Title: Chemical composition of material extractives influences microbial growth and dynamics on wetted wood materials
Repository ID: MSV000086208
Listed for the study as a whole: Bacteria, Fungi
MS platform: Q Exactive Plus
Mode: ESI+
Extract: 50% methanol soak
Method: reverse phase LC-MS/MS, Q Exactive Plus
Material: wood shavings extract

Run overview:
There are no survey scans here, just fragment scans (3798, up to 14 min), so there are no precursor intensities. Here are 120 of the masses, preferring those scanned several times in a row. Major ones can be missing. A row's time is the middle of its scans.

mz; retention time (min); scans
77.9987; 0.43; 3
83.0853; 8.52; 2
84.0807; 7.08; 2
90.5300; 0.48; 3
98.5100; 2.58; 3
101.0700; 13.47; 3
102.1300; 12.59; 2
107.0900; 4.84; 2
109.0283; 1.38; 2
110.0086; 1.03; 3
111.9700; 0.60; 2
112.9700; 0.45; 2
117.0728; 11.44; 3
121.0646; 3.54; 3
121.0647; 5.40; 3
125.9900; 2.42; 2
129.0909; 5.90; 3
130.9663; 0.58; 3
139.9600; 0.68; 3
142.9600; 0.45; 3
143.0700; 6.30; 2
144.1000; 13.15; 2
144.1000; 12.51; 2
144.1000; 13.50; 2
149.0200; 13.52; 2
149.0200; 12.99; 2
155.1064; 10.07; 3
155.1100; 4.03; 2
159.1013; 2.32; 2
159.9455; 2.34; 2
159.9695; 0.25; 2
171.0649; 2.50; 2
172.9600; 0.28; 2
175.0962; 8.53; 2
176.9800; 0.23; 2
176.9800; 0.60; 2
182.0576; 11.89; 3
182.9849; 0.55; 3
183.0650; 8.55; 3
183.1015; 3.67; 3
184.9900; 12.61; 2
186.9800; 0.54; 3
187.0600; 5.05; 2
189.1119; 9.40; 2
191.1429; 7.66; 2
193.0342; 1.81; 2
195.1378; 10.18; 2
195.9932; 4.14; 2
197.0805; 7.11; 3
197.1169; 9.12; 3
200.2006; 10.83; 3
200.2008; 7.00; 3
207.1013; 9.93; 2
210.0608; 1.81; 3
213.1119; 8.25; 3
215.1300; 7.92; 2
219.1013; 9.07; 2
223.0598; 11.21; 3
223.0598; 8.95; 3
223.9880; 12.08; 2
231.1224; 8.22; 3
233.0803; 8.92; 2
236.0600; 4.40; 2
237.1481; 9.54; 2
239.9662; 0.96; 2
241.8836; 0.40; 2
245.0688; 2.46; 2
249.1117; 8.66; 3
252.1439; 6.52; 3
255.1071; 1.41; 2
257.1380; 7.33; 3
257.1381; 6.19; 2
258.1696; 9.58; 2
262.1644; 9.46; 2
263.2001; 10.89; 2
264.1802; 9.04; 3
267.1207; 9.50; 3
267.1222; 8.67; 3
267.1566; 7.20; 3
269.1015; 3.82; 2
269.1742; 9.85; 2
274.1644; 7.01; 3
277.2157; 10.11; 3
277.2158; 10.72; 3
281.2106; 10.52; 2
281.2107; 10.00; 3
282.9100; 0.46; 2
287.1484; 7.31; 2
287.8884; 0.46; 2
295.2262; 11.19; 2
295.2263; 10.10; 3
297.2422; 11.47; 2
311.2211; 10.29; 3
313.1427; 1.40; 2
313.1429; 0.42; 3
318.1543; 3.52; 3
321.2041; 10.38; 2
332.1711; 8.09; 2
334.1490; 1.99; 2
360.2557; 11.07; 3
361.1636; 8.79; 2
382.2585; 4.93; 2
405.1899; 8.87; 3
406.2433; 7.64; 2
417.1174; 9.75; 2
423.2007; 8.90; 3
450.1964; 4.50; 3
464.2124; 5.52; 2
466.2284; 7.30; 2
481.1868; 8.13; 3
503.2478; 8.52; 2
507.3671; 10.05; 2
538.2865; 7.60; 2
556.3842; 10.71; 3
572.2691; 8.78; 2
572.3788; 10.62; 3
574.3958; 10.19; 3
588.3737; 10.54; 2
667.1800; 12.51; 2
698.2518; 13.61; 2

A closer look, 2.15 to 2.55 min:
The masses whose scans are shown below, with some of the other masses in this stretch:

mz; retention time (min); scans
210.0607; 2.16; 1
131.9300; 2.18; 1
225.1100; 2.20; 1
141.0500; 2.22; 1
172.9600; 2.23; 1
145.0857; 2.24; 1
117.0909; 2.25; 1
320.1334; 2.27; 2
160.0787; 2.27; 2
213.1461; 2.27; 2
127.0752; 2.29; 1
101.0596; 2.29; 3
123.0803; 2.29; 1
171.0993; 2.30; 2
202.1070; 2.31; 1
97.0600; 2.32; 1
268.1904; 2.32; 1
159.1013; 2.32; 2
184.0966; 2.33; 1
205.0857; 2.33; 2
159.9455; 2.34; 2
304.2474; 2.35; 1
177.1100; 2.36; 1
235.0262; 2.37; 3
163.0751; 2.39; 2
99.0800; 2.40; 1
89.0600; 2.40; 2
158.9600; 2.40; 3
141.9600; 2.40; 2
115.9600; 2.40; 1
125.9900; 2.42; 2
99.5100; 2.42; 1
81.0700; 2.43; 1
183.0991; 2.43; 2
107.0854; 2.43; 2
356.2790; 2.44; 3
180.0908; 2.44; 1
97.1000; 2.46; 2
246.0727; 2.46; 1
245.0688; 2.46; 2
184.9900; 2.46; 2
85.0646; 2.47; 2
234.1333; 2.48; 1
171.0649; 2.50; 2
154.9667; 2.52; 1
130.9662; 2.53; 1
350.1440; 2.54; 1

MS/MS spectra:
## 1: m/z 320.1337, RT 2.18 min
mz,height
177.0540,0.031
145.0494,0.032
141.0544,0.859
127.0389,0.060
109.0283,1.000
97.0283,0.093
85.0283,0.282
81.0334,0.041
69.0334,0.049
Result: Ion formula C13H22NO8+; adduct and structure open. Likely class: Organooxygen compounds.

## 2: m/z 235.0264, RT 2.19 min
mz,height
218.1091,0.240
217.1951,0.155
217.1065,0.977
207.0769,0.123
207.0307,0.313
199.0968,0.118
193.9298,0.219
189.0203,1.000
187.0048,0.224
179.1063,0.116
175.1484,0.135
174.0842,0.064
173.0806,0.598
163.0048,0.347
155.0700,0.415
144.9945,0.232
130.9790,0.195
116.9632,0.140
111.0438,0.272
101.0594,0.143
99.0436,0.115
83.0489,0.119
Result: Likely iron adduct ion: FeC7H15O5+. A better scan would help confirm this.

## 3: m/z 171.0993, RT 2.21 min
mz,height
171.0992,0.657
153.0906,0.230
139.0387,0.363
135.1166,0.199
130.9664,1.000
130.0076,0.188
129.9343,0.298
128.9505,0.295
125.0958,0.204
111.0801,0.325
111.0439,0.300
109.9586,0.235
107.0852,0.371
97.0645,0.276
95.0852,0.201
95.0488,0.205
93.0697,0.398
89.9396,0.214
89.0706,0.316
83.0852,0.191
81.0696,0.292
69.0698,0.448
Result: Low-mass fragments fit 111.0439 C6H7O2+, 95.0852 C7H11+. Formula: undetermined. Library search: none.

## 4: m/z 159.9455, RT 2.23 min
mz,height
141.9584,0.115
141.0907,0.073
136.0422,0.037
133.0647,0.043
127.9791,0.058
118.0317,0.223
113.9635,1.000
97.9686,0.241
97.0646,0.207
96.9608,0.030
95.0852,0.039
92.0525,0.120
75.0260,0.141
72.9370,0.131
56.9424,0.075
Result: Likely inorganic or metal-containing ion.

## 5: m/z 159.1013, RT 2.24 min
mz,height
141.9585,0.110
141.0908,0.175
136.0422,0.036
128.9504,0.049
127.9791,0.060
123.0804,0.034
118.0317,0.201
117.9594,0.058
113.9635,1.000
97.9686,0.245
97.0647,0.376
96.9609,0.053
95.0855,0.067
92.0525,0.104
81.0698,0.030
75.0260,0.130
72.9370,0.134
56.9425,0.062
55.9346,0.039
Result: Mass differences fit H2O to 141.0908. Likely formula C8H14O3 ([M+H]+, ion C8H15O3+). Much of the strong signal is not assigned to this ion.

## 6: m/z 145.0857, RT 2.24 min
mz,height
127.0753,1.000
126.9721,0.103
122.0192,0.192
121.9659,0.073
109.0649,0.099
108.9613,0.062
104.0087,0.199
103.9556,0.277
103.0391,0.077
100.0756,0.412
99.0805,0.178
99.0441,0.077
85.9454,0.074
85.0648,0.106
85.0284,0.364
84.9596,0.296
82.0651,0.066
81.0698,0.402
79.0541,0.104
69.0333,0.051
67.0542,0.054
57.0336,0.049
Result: Likely formula C7H12O3 ([M+H]+, ion C7H13O3+).

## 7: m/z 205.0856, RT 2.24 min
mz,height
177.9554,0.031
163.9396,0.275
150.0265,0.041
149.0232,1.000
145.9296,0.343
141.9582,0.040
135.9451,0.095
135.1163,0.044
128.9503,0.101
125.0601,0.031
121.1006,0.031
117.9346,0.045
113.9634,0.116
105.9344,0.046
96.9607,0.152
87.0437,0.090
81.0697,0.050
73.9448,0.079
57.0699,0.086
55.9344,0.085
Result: Mass differences fit C4H8 to 149.0232. Tentative composition C12H13O3+. Likely class: Benzene and substituted derivatives. Possibly formed in the source.

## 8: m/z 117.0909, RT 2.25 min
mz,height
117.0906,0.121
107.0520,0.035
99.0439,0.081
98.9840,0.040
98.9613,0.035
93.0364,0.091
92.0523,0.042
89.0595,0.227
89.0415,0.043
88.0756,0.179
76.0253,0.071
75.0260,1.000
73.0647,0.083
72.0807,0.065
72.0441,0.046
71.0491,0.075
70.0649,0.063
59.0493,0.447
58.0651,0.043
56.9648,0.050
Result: Mass differences fit C2H4 to 89.0595. Ion formula C6H13O2+; adduct and structure open. A better scan would help confirm this. Much of the strong signal is not assigned to this ion.

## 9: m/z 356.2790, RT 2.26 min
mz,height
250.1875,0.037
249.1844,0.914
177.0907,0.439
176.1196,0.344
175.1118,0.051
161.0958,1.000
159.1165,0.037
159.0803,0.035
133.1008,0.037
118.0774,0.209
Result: [M+NH4]+ of C20H34O4; a weak lead is 1,4-bis(2-tert-butylperoxypropan-2-yl)benzene, CC(C)(C)OOC(C)(C)c1ccc(C(C)(C)OOC(C)(C)C)cc1 or something close to it.
Structure candidates for C20H34O4 [M+NH4]+, most likely first:
  1,4-bis(2-tert-butylperoxypropan-2-yl)benzene, CC(C)(C)OOC(C)(C)c1ccc(C(C)(C)OOC(C)(C)C)cc1 0.48
  none of these 0.52

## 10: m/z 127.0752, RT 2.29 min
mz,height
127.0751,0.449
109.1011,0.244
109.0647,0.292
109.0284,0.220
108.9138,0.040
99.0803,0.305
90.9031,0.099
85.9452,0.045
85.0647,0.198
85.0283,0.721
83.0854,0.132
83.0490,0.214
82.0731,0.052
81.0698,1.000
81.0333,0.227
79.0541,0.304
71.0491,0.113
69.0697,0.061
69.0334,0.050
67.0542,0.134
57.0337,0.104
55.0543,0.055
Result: Comes out with scan 6, and the two masses fit one molecule, C7H12O3, as [M+H]+ there and [M+H-H2O]+ here. So this ion is probably C7H11O2+.

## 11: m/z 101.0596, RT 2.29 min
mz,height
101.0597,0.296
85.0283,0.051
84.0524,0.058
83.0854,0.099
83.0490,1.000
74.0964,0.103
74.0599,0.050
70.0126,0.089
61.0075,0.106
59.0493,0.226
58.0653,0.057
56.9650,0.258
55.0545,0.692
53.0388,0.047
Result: Ion formula C5H9O2+; adduct and structure open. Possibly formed in the source.

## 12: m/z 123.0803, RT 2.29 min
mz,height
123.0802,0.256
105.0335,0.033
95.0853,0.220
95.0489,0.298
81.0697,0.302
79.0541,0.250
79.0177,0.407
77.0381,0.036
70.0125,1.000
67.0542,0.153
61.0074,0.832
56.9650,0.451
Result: Mass differences fit CO to 95.0853, C2H4 to 95.0489, C2H2O to 81.0697. Likely formula C8H10O ([M+H]+, ion C8H11O+).
Structure candidates for C8H10O [M+H]+, most likely first:
  1-Phenylethanol, CC(O)c1ccccc1 0.09
  2-Methylbenzyl alcohol, Cc1ccccc1CO 0.05
  3-methylbenzyl alcohol, Cc1cccc(CO)c1 0.04
  none of these 0.82

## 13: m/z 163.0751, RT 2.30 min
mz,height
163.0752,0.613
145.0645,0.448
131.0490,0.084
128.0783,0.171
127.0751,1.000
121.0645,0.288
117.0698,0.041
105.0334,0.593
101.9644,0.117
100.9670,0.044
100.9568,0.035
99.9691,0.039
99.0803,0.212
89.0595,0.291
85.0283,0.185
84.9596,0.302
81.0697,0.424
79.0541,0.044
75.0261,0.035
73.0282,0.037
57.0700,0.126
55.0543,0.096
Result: Mass differences fit H2O to 145.0645, C2H2O to 121.0645, C6H6 to 85.0283. Ion formula C10H11O2+; adduct and structure open. Possibly formed in the source.

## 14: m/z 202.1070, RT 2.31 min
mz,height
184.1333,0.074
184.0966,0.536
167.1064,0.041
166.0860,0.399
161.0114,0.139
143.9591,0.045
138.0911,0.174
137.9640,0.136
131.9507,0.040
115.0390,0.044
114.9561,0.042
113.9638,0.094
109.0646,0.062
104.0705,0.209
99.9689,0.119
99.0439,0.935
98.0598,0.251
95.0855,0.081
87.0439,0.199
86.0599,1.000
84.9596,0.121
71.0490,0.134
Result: Ion formula C9H16NO4+; adduct and structure open. Likely class: Carboxylic acids and derivatives.

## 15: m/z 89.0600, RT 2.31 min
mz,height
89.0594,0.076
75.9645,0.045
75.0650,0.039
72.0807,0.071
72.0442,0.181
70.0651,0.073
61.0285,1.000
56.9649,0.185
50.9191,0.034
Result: Mass differences fit C2H4 to 61.0285. [M+H]+ of C4H8O2; a weak lead is Ethyl acetate, CCOC(C)=O or something close to it.
Structure candidates for C4H8O2 [M+H]+, most likely first:
  Ethyl acetate, CCOC(C)=O 0.42
  none of these 0.58

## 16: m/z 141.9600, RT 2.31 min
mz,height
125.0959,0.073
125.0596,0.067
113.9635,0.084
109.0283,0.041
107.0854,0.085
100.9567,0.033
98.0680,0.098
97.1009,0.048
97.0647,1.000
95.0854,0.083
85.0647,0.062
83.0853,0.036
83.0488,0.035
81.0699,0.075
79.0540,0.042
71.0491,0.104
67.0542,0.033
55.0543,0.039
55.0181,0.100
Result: Formula: undetermined. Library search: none.

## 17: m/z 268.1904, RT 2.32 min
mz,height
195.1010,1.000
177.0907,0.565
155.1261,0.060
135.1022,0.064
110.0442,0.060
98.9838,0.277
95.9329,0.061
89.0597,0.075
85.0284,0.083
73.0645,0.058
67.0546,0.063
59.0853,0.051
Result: Ion formula C15H26NO3+; adduct and structure open.

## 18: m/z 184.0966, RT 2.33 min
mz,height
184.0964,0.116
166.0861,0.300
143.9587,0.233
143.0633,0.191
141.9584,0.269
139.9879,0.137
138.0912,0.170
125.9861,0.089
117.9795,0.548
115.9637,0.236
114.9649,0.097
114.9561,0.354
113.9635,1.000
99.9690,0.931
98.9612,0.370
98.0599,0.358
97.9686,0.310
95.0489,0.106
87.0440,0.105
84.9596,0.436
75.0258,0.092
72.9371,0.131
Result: Mass differences fit H2O to 166.0861, CH2O2 to 138.0912. Tentative composition C9H14NO3+. Another ion of the same compound would help confirm this. Much of the strong signal is not assigned to this ion.

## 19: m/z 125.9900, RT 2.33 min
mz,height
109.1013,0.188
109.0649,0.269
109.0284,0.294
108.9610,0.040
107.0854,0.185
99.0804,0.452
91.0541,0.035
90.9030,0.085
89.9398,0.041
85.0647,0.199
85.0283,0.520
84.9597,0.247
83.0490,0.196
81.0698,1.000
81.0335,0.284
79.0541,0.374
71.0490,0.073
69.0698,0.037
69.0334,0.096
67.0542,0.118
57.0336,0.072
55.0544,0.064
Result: Formula: undetermined. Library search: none.

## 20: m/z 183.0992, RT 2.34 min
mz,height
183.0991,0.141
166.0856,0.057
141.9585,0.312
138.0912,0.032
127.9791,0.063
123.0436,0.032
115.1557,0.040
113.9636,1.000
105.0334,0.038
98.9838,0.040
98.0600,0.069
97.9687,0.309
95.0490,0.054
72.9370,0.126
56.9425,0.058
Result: Formula: undetermined. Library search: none.

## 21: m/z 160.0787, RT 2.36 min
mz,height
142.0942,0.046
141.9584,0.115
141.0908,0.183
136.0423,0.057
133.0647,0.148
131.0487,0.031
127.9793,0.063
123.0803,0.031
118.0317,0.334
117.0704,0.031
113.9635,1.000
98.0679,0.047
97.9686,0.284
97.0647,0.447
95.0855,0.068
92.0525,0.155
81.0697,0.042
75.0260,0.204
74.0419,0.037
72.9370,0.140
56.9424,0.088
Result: Mass differences fit C3H6 to 118.0317. Low-mass fragments fit 97.0647 C6H9O+, 95.0855 C7H11+. Formula: undetermined. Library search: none.

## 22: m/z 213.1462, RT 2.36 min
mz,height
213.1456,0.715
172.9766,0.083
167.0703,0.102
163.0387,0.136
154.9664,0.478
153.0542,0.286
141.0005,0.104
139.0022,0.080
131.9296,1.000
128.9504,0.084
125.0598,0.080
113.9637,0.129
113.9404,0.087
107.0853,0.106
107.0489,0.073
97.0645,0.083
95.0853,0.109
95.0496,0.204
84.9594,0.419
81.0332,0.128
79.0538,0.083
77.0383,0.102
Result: Ion formula C10H22NaO3+; adduct and structure open. Another ion of the same compound would help confirm this. Much of the strong signal is not assigned to this ion.

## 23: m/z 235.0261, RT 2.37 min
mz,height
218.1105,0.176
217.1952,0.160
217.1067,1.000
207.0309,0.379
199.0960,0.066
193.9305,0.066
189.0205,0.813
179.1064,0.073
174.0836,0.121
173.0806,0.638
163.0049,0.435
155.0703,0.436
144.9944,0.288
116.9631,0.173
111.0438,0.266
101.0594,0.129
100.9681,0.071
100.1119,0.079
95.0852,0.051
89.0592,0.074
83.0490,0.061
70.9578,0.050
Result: Mass differences fit CO to 207.0309, CH2O2 to 189.0205, SO3 to 155.0703. Low-mass fragments fit 155.0703 C8H11O3+, 111.0438 C6H7O2+, 95.0852 C7H11+, 89.0592 C4H9O2+, 83.0490 C5H7O+. Formula: undetermined. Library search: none.

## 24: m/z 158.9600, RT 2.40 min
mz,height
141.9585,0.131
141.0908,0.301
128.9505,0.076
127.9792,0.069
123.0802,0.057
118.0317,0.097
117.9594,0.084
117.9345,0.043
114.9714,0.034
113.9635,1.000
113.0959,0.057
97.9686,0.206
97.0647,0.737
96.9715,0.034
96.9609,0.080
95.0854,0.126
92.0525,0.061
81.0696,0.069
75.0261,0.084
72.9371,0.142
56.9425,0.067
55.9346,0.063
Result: Formula: undetermined. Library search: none.

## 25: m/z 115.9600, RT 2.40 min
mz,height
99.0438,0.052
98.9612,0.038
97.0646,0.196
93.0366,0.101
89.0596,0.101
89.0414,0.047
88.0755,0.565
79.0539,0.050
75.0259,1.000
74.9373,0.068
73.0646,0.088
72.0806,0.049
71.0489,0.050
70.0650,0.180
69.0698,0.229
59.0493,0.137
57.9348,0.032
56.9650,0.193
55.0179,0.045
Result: Formula: undetermined. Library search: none.

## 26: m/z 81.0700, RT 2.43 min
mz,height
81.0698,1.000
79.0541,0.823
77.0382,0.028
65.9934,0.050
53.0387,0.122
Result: Mass differences fit C2H4 to 53.0387. Tentative composition C6H9+.

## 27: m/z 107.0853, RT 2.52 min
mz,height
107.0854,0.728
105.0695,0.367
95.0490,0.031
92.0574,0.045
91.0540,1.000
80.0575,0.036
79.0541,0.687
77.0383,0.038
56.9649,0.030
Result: Ion formula C8H11+; adduct and structure open.
Structure candidates for C8H12O [M+H-H2O]+, most likely first:
  2,5-dimethylcyclohexa-2,4-dien-1-ol, CC1=CC=C(C)C(O)C1 0.07
  1,5-dimethylcyclohexa-2,4-dien-1-ol, CC1=CC=CC(C)(O)C1 0.06
  1,4-dimethylcyclohexa-2,4-dien-1-ol, CC1=CCC(C)(O)C=C1 0.05
  none of these 0.82

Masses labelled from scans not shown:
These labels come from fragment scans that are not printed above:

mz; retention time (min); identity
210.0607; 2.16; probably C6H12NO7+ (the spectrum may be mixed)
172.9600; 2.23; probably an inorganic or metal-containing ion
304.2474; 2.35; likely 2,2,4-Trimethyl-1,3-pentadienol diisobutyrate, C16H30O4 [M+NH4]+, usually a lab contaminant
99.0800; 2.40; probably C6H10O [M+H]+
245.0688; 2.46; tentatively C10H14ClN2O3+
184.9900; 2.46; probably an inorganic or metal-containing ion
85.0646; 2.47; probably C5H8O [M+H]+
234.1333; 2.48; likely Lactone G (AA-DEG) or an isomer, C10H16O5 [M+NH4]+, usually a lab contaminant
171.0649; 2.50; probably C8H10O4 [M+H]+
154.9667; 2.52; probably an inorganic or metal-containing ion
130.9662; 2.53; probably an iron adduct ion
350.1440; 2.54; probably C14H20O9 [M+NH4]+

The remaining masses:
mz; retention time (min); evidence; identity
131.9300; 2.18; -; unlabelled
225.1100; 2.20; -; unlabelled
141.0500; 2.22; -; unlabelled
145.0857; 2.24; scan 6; probably C7H12O3 [M+H]+
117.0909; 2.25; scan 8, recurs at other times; probably C6H13O2+ (the spectrum may be mixed) (perhaps background, or a peak's tail)
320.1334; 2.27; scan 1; C13H22NO8+
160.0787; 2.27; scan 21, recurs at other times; unlabelled (perhaps background, or a peak's tail)
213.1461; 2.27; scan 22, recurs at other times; probably C10H22NaO3+ (the spectrum may be mixed) (perhaps background, or a peak's tail)
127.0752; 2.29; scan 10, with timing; probably [M+H-H2O]+ of the molecule that gives 145.0857 (C7H12O3)
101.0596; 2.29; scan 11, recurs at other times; C5H9O2+ (perhaps background, or a peak's tail)
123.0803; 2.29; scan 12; probably C8H10O [M+H]+
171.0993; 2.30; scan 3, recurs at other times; unlabelled (perhaps background, or a peak's tail)
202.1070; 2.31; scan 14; C9H16NO4+
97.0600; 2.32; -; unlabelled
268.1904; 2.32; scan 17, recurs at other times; C15H26NO3+ (perhaps background, or a peak's tail)
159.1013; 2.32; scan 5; probably C8H14O3 [M+H]+ (the spectrum may be mixed)
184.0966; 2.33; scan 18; tentatively C9H14NO3+ (the spectrum may be mixed)
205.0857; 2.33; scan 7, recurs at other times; tentatively C12H13O3+ (perhaps background, or a peak's tail)
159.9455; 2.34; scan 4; probably an inorganic or metal-containing ion
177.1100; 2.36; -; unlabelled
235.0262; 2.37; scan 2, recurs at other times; probably an iron adduct ion (perhaps background, or a peak's tail)
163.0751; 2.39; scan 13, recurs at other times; probably C10H11O2+ (perhaps background, or a peak's tail)
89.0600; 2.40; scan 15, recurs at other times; tentatively Ethyl acetate or an isomer, C4H8O2 [M+H]+, usually a lab contaminant (perhaps background, or a peak's tail)
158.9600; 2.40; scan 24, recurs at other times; unlabelled (perhaps background, or a peak's tail)
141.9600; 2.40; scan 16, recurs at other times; unlabelled (perhaps background, or a peak's tail)
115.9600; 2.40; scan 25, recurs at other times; unlabelled (perhaps background, or a peak's tail)
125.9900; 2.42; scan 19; unlabelled
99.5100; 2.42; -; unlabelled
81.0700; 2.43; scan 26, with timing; probably [M+H-H2O]+ of the molecule that gives 99.0800 (C6H10O)
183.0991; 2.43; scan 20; unlabelled
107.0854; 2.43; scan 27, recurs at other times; C8H11+ (perhaps background, or a peak's tail)
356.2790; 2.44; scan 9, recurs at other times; tentatively 1,4-bis(2-tert-butylperoxypropan-2-yl)benzene or an isomer, C20H34O4 [M+NH4]+, usually a lab contaminant (perhaps background, or a peak's tail)
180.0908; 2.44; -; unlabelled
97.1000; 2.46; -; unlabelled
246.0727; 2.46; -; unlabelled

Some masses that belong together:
- At 2.24 min, 2 masses probably come from one molecule, C7H12O3: 145.0857 [M+H]+ and 127.0752 [M+H-H2O]+.
- At 2.40 min, 2 masses probably come from one molecule, C6H10O: 99.0800 [M+H]+ and 81.0700 [M+H-H2O]+.